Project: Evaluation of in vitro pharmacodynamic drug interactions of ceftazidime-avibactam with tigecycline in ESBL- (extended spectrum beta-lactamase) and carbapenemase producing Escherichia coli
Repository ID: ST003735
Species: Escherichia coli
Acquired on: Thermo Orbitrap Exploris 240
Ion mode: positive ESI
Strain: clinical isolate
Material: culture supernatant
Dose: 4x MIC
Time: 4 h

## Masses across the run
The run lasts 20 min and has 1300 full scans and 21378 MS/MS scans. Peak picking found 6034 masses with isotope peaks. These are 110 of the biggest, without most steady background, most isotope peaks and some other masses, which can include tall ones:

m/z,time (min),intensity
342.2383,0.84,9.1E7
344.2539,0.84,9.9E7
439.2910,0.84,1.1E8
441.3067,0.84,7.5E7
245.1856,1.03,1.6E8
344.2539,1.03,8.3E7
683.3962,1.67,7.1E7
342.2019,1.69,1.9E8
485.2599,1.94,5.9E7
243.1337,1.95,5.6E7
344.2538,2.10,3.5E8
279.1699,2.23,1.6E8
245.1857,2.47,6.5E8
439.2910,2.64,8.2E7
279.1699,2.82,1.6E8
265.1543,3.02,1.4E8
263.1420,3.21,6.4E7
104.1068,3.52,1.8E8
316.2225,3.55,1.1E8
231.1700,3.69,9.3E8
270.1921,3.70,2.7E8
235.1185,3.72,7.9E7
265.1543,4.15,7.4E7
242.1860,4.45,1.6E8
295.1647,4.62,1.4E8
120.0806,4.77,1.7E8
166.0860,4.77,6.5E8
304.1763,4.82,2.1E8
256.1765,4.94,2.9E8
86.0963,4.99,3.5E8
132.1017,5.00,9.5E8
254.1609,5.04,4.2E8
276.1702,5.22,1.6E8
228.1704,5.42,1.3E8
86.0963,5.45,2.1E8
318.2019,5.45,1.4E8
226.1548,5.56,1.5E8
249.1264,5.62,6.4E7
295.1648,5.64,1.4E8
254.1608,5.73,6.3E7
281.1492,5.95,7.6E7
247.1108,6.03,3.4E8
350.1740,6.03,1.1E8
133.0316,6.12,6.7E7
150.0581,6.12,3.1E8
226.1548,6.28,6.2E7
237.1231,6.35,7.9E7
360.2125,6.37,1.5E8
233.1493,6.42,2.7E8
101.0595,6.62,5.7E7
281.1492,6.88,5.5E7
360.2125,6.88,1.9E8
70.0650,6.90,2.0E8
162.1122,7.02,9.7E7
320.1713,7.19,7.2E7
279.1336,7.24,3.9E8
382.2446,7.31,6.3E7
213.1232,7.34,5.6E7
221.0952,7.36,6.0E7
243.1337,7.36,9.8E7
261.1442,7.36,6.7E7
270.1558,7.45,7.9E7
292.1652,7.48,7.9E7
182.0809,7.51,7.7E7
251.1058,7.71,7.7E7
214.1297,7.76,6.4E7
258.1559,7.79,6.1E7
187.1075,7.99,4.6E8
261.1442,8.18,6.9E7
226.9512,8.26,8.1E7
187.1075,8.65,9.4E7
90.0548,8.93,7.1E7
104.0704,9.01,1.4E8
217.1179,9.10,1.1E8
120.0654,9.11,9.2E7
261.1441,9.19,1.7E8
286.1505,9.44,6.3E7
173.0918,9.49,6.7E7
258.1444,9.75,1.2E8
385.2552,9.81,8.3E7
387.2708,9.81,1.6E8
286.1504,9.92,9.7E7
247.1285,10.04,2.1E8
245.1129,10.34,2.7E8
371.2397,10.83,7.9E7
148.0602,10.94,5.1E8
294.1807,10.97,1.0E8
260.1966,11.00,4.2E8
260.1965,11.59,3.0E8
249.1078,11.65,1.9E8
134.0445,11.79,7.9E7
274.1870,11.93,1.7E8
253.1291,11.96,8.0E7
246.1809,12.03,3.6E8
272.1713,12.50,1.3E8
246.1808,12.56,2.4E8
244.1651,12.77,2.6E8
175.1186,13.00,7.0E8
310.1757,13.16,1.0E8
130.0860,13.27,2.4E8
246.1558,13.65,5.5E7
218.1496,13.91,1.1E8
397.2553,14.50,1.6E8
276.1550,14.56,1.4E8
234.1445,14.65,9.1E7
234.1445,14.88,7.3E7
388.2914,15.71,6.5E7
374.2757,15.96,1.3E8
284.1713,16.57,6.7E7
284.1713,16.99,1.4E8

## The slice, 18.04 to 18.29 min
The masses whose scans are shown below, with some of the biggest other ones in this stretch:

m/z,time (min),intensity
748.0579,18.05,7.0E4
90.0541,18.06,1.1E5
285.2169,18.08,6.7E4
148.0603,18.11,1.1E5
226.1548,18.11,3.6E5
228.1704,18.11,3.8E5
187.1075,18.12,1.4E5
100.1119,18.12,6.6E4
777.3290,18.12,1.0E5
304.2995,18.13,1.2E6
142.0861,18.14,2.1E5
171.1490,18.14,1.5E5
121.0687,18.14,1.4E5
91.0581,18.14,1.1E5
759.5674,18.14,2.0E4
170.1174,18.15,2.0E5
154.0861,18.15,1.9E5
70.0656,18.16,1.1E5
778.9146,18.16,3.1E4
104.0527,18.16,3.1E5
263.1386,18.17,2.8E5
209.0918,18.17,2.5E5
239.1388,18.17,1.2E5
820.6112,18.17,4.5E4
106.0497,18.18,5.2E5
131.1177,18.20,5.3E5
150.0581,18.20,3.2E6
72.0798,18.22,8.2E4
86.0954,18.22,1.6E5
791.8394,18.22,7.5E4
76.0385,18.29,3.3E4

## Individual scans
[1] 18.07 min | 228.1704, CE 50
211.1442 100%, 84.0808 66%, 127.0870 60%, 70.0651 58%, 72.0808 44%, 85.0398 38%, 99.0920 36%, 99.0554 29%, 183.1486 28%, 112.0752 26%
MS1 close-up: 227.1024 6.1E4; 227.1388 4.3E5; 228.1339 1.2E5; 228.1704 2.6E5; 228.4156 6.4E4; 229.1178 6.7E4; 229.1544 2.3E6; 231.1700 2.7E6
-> The ion is C11H22N3O2+.
Annotated peaks: 211.1442 = C11H19N2O2+ (NH3 lost); 183.1486 = C10H19N2O+ (CH3NO lost); 127.0870 = C6H11N2O+; 112.0752 = C6H10NO+; 99.0920 = C5H11N2+; 99.0554 = C4H7N2O+; 85.0398 = C3H5N2O+; 84.0808 = C5H10N+; 72.0808 = C4H10N+; 70.0651 = C4H8N+

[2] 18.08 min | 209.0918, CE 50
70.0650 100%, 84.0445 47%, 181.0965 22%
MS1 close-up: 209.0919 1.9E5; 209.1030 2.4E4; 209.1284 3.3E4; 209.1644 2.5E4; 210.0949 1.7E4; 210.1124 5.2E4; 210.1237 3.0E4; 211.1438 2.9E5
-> The ion is C10H13N2O3+. Likely class: Carboxylic acids and derivatives.
Candidates, with the chance of each: 1,7-diazatricyclo[7.3.0.03,7]dodecane-2,6,8-trione, O=C1C2CCC(=O)N2C(=O)C2CCCN12 as [M+H]+ (0.21); Cyclo(Pro-Glu), O=C(O)CCC1NC(=O)C2CCCN2C1=O as [M+H-H2O]+ (0.10); PyroGlu-Pro, O=C1CCC(C(=O)N2CCCC2C(=O)O)N1 as [M+H-H2O]+ (0.06); none of these (0.63)
Annotated peaks: 181.0965 = C9H13N2O2+ (CO lost); 84.0445 = C4H6NO+; 70.0650 = C4H8N+

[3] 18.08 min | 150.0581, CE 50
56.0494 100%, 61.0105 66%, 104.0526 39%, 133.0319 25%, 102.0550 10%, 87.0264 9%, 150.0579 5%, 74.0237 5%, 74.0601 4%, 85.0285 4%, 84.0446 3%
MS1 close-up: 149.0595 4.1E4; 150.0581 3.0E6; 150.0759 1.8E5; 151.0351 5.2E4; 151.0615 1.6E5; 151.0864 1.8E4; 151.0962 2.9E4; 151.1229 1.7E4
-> Neutral formula C5H11NO2S ([M+H]+); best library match Methionine, SMILES O=C(O)C(N)CCSC.
Annotated peaks: 150.0579 = precursor; 133.0319 = C5H9O2S+ (NH3 lost); 104.0526 = C4H10NS+ (CH2O2 lost); 102.0550 = C4H8NO2+ (CH4S lost); 87.0264 = C4H7S+ (CH5NO2 lost); 85.0285 = C4H5O2+; 84.0446 = C4H6NO+; 74.0601 = C3H8NO+ (C2H4OS lost); 74.0237 = C2H4NO2+ (C3H8S lost); 61.0105 = C2H5S+ (C3H7NO2 lost); 56.0494 = C3H6N+ (C2H6O2S lost)

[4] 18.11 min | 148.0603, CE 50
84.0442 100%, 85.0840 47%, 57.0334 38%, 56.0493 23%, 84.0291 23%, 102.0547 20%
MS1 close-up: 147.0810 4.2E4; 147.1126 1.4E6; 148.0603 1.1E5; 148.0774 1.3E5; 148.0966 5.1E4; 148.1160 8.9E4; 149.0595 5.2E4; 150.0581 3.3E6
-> [M+H]+ of C5H9NO4, probably glutamic acid, NC(CCC(=O)O)C(=O)O. Likely class: Carboxylic acids and derivatives. The spectrum may be mixed.
Candidates for C5H9NO4 [M+H]+, with the chance of each: glutamic acid, NC(CCC(=O)O)C(=O)O (0.85); none of these (0.15)
Annotated peaks: 102.0547 = C4H8NO2+ (CH2O2 lost); 84.0442 = C4H6NO+ (CH2O2 + H2O lost); 57.0334 = C3H5O+ (C2H5NO3 lost); 56.0493 = C3H6N+ (C2H4O4 lost)

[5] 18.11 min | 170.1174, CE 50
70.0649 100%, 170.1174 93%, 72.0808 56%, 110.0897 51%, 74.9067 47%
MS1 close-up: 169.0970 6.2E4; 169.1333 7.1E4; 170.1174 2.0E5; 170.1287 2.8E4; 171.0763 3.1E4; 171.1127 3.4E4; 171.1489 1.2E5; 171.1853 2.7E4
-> The ion is C9H16NO2+.
Annotated peaks: 170.1174 = precursor; 72.0808 = C4H10N+ (C5H6O2 lost); 70.0649 = C4H8N+

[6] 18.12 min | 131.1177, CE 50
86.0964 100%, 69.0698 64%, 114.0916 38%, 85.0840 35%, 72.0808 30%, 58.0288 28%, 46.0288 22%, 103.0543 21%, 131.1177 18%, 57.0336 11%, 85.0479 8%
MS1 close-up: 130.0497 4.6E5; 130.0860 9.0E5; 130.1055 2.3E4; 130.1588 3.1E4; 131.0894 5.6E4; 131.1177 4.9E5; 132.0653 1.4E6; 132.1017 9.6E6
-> Ion C6H15N2O+, likely [M+H]+ of C6H14N2O; structure open.
Candidates for C6H14N2O [M+H]+, with the chance of each: N-(5-aminopentyl)formamide, NCCCCCNC=O (0.45); none of these (0.55)
Annotated peaks: 131.1177 = precursor; 114.0916 = C6H12NO+ (NH3 lost); 86.0964 = C5H12N+ (CH3NO lost); 72.0808 = C4H10N+ (C2H5NO lost); 69.0698 = C5H9+ (CH6N2O lost); 58.0288 = C2H4NO+ (C4H11N lost); 57.0336 = C3H5O+ (C3H10N2 lost); 46.0288 = CH4NO+ (C5H11N lost)

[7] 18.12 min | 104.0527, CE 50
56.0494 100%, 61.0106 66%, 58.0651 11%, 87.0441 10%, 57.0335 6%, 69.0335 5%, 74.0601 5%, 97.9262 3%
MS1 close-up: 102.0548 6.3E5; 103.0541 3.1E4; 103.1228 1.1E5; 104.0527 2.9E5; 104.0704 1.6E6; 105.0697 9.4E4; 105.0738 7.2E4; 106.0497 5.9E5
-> Ion C4H10NS+, likely [M+H]+ of C4H9NS; structure open.
Candidates for C4H9NS [M+H]+, with the chance of each: CSCCC=N (in silico) (0.17); 1-(methylsulfanylmethyl)aziridine, CSCN1CC1 (0.10); N-(methylsulfanylmethyl)ethenamine, C=CNCSC (0.05); none of these (0.68)
Annotated peaks: 61.0106 = C2H5S+ (C2H5N lost); 58.0651 = C3H8N+ (CH2S lost); 56.0494 = C3H6N+ (CH4S lost)

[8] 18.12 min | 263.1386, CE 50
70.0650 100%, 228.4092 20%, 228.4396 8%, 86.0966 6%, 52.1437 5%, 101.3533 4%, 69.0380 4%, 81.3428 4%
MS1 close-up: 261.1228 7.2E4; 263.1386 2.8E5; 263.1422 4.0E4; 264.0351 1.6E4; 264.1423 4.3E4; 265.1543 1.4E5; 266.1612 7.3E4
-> Best ion formula, uncertain: C14H19N2O3+.
Candidates for C14H18N2O3 [M+H]+, with the chance of each: Prolylyphenylalanine, O=C(O)C(Cc1ccccc1)NC(=O)C1CCCN1 (0.27); none of these (0.73)
Annotated peaks: 86.0966 = C5H12N+; 70.0650 = C4H8N+

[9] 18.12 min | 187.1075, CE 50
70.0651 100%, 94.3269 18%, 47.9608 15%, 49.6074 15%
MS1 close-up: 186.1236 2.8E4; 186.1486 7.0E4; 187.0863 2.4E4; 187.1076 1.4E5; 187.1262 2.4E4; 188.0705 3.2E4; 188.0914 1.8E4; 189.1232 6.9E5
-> Ion C8H15N2O3+, likely [M+H]+ of C8H14N2O3; structure open. Likely class: Carboxylic acids and derivatives. This scan alone may not settle the call.
Candidates for C8H14N2O3 [M+H]+, with the chance of each: Alanyl-proline, CC(N)C(=O)N1CCCC1C(=O)O (0.31); Methyl prolylglycinate, COC(=O)CNC(=O)C1CCCN1 (0.04); none of these (0.65)
Annotated peaks: 70.0651 = C4H8N+

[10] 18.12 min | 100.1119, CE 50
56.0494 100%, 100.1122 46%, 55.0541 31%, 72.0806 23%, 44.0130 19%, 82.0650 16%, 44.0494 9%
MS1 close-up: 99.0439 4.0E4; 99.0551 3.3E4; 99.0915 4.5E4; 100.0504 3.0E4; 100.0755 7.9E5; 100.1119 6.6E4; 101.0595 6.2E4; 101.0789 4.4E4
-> Ion C6H14N+, likely [M+H]+ of C6H13N; structure open. The spectrum may be mixed.
Candidates for C6H13N [M+H]+, with the chance of each: Cyclohexylamine, NC1CCCCC1 (0.05); 4-Methylpiperidine, CC1CCNCC1 (0.05); Hexamethyleneimine, C1CCCNCC1 (0.04); none of these (0.86)
Annotated peaks: 100.1122 = precursor; 72.0806 = C4H10N+ (C2H4 lost); 56.0494 = C3H6N+ (C3H8 lost); 55.0541 = C4H7+ (C2H7N lost); 44.0494 = C2H6N+ (C4H8 lost)

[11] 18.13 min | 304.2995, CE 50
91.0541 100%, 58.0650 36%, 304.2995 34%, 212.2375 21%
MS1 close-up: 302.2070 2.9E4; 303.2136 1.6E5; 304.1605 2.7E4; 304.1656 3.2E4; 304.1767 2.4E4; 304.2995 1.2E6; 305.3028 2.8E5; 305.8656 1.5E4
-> The ion is C21H38N+. Likely class: Benzene and substituted derivatives.
Annotated peaks: 304.2995 = precursor; 212.2375 = C14H30N+ (C7H8 lost); 91.0541 = C7H7+; 58.0650 = C3H8N+

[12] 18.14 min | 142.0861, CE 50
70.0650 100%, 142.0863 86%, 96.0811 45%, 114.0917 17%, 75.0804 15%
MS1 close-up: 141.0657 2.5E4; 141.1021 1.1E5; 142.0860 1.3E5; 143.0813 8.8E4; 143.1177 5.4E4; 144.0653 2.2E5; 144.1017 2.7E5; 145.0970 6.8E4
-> The ion is C7H12NO2+.
Candidates for C7H11NO2 [M+H]+, with the chance of each: CC1OC(=O)C2CCCN12 (0.18); none of these (0.82)
Annotated peaks: 142.0863 = precursor; 114.0917 = C6H12NO+ (CO lost); 96.0811 = C6H10N+ (CH2O2 lost); 75.0804 = C4H11O+ (C3HNO lost); 70.0650 = C4H8N+ (C3H4O2 lost)

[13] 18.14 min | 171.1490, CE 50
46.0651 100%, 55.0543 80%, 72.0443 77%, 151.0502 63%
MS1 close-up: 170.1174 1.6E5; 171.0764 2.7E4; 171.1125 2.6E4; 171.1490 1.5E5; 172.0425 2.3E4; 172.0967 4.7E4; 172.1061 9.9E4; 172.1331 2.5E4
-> Ion C9H19N2O+, likely [M+H]+ of C9H18N2O; structure open.
Candidates for C9H18N2O [M+H]+, with the chance of each: 1-Cyclohexyl-3-ethylurea, CCNC(=O)NC1CCCCC1 (0.10); none of these (0.90)
Annotated peaks: 72.0443 = C3H6NO+ (C6H13N lost); 55.0543 = C4H7+; 46.0651 = C2H8N+

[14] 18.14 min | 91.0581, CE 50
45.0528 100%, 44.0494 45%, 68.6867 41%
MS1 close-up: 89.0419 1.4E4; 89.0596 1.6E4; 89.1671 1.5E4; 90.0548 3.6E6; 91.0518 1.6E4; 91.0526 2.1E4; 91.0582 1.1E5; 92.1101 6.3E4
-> The ion is C3H8NO2+. What was isolated is the M+1 isotope of that ion.

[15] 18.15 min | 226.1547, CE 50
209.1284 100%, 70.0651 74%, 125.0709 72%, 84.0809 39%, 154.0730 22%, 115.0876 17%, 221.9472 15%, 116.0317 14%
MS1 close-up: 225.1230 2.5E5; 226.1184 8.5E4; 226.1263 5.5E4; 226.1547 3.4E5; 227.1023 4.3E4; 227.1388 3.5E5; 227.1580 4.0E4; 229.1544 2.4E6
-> Ion C11H20N3O2+, likely [M+H]+ of C11H19N3O2; structure open.
Annotated peaks: 209.1284 = C11H17N2O2+ (NH3 lost); 154.0730 = C7H10N2O2+•; 125.0709 = C6H9N2O+; 84.0809 = C5H10N+; 70.0651 = C4H8N+

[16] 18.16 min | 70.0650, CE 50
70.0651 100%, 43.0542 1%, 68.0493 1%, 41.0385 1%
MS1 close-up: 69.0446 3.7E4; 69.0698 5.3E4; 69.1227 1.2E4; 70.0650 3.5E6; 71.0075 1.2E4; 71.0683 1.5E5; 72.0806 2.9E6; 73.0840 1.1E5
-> The ion is C4H8N+.
Annotated peaks: 70.0651 = precursor; 43.0542 = C3H7+ (HCN lost); 41.0385 = C3H5+ (CH3N lost)

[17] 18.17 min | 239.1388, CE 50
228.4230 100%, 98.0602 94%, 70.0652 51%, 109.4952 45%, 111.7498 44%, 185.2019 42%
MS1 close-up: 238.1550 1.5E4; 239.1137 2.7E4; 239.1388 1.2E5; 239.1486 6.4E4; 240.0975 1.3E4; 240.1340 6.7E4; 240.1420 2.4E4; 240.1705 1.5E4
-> The ion is C12H19N2O3+. Some main peaks are unassigned, so the spectrum may be mixed.

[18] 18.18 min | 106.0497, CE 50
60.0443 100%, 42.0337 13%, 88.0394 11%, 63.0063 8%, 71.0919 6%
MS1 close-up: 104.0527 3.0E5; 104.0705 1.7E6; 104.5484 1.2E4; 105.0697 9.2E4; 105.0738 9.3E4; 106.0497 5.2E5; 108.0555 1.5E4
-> [M+H]+ of C3H7NO3, probably SERINE, NC(CO)C(=O)O. Likely class: Carboxylic acids and derivatives.
Candidates for C3H7NO3 [M+H]+, with the chance of each: SERINE, NC(CO)C(=O)O (0.72); none of these (0.28)
Annotated peaks: 88.0394 = C3H6NO2+ (H2O lost); 60.0443 = C2H6NO+ (CH2O2 lost); 42.0337 = C2H4N+ (CH2O2 + H2O lost)

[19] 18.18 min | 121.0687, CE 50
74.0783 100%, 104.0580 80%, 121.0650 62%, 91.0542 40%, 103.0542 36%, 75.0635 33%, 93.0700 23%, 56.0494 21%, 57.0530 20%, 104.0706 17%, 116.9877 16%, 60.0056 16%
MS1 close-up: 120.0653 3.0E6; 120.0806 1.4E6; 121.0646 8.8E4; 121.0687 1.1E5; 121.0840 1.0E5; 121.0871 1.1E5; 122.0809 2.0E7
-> The ion is C4H10NO3+. What was isolated is the M+1 isotope of that ion. The spectrum may be mixed.

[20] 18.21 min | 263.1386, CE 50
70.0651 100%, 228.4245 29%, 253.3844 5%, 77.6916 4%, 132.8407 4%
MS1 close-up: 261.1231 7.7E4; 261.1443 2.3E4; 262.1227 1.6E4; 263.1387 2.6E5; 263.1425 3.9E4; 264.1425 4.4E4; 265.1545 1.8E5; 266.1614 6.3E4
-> Ion C14H19N2O3+, likely [M+H]+ of C14H18N2O3; structure open. This scan alone may not settle the call.
Candidates for C14H18N2O3 [M+H]+, with the chance of each: Prolylyphenylalanine, O=C(O)C(Cc1ccccc1)NC(=O)C1CCCN1 (0.29); none of these (0.71)
Annotated peaks: 70.0651 = C4H8N+

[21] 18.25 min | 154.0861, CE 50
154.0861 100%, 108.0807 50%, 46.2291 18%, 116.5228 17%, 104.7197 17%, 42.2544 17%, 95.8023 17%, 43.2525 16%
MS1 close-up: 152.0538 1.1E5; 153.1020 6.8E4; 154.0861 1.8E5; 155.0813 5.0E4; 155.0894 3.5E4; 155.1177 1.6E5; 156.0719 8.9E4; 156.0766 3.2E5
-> The ion is C8H12NO2+. This scan alone may not settle the call.

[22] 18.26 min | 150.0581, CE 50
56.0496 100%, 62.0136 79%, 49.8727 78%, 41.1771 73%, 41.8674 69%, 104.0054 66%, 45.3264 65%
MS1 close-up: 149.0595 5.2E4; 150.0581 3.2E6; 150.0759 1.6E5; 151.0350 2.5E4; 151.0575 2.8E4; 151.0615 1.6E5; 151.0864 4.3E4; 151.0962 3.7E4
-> Ion C5H12NO2S+, likely [M+H]+ of C5H11NO2S; structure open. Some main peaks are unassigned, so the spectrum may be mixed.

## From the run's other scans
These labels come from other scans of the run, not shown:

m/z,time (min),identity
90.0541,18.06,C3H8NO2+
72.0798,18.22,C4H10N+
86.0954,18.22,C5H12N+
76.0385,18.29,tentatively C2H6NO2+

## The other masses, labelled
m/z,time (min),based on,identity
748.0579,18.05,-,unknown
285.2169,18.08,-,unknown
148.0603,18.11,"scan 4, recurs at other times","likely glutamic acid, C5H9NO4 [M+H]+ (the spectrum may be mixed) (perhaps background, or a peak's tail)"
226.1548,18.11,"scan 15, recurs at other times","probably C11H19N3O2 [M+H]+ (perhaps background, or a peak's tail)"
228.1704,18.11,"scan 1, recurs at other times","C11H22N3O2+ (perhaps background, or a peak's tail)"
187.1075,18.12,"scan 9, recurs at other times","probably C8H14N2O3 [M+H]+ (perhaps background, or a peak's tail)"
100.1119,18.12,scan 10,probably C6H13N [M+H]+ (the spectrum may be mixed)
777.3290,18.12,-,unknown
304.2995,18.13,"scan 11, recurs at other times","C21H38N+ (perhaps background, or a peak's tail)"
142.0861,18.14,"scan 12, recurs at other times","C7H12NO2+ (perhaps background, or a peak's tail)"
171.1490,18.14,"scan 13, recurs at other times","probably C9H18N2O [M+H]+ (perhaps background, or a peak's tail)"
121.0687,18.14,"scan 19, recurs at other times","perhaps an isotope peak of C4H10NO3+ (perhaps background, or a peak's tail)"
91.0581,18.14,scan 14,perhaps an isotope peak of C3H8NO2+
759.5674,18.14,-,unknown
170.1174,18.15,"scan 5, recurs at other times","C9H16NO2+ (perhaps background, or a peak's tail)"
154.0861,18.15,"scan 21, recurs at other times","probably C8H12NO2+ (perhaps background, or a peak's tail)"
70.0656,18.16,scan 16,C4H8N+
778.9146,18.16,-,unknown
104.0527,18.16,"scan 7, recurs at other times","probably C4H9NS [M+H]+ (perhaps background, or a peak's tail)"
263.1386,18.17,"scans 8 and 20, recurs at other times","probably C14H18N2O3 [M+H]+ (perhaps background, or a peak's tail)"
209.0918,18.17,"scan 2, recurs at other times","C10H13N2O3+ (perhaps background, or a peak's tail)"
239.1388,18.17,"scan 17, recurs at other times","probably C12H19N2O3+ (the spectrum may be mixed) (perhaps background, or a peak's tail)"
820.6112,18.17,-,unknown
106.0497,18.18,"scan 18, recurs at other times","likely SERINE, C3H7NO3 [M+H]+ (perhaps background, or a peak's tail)"
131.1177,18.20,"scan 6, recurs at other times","probably C6H14N2O [M+H]+ (perhaps background, or a peak's tail)"
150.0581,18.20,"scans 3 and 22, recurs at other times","putatively Methionine, C5H11NO2S [M+H]+ (perhaps background, or a peak's tail)"
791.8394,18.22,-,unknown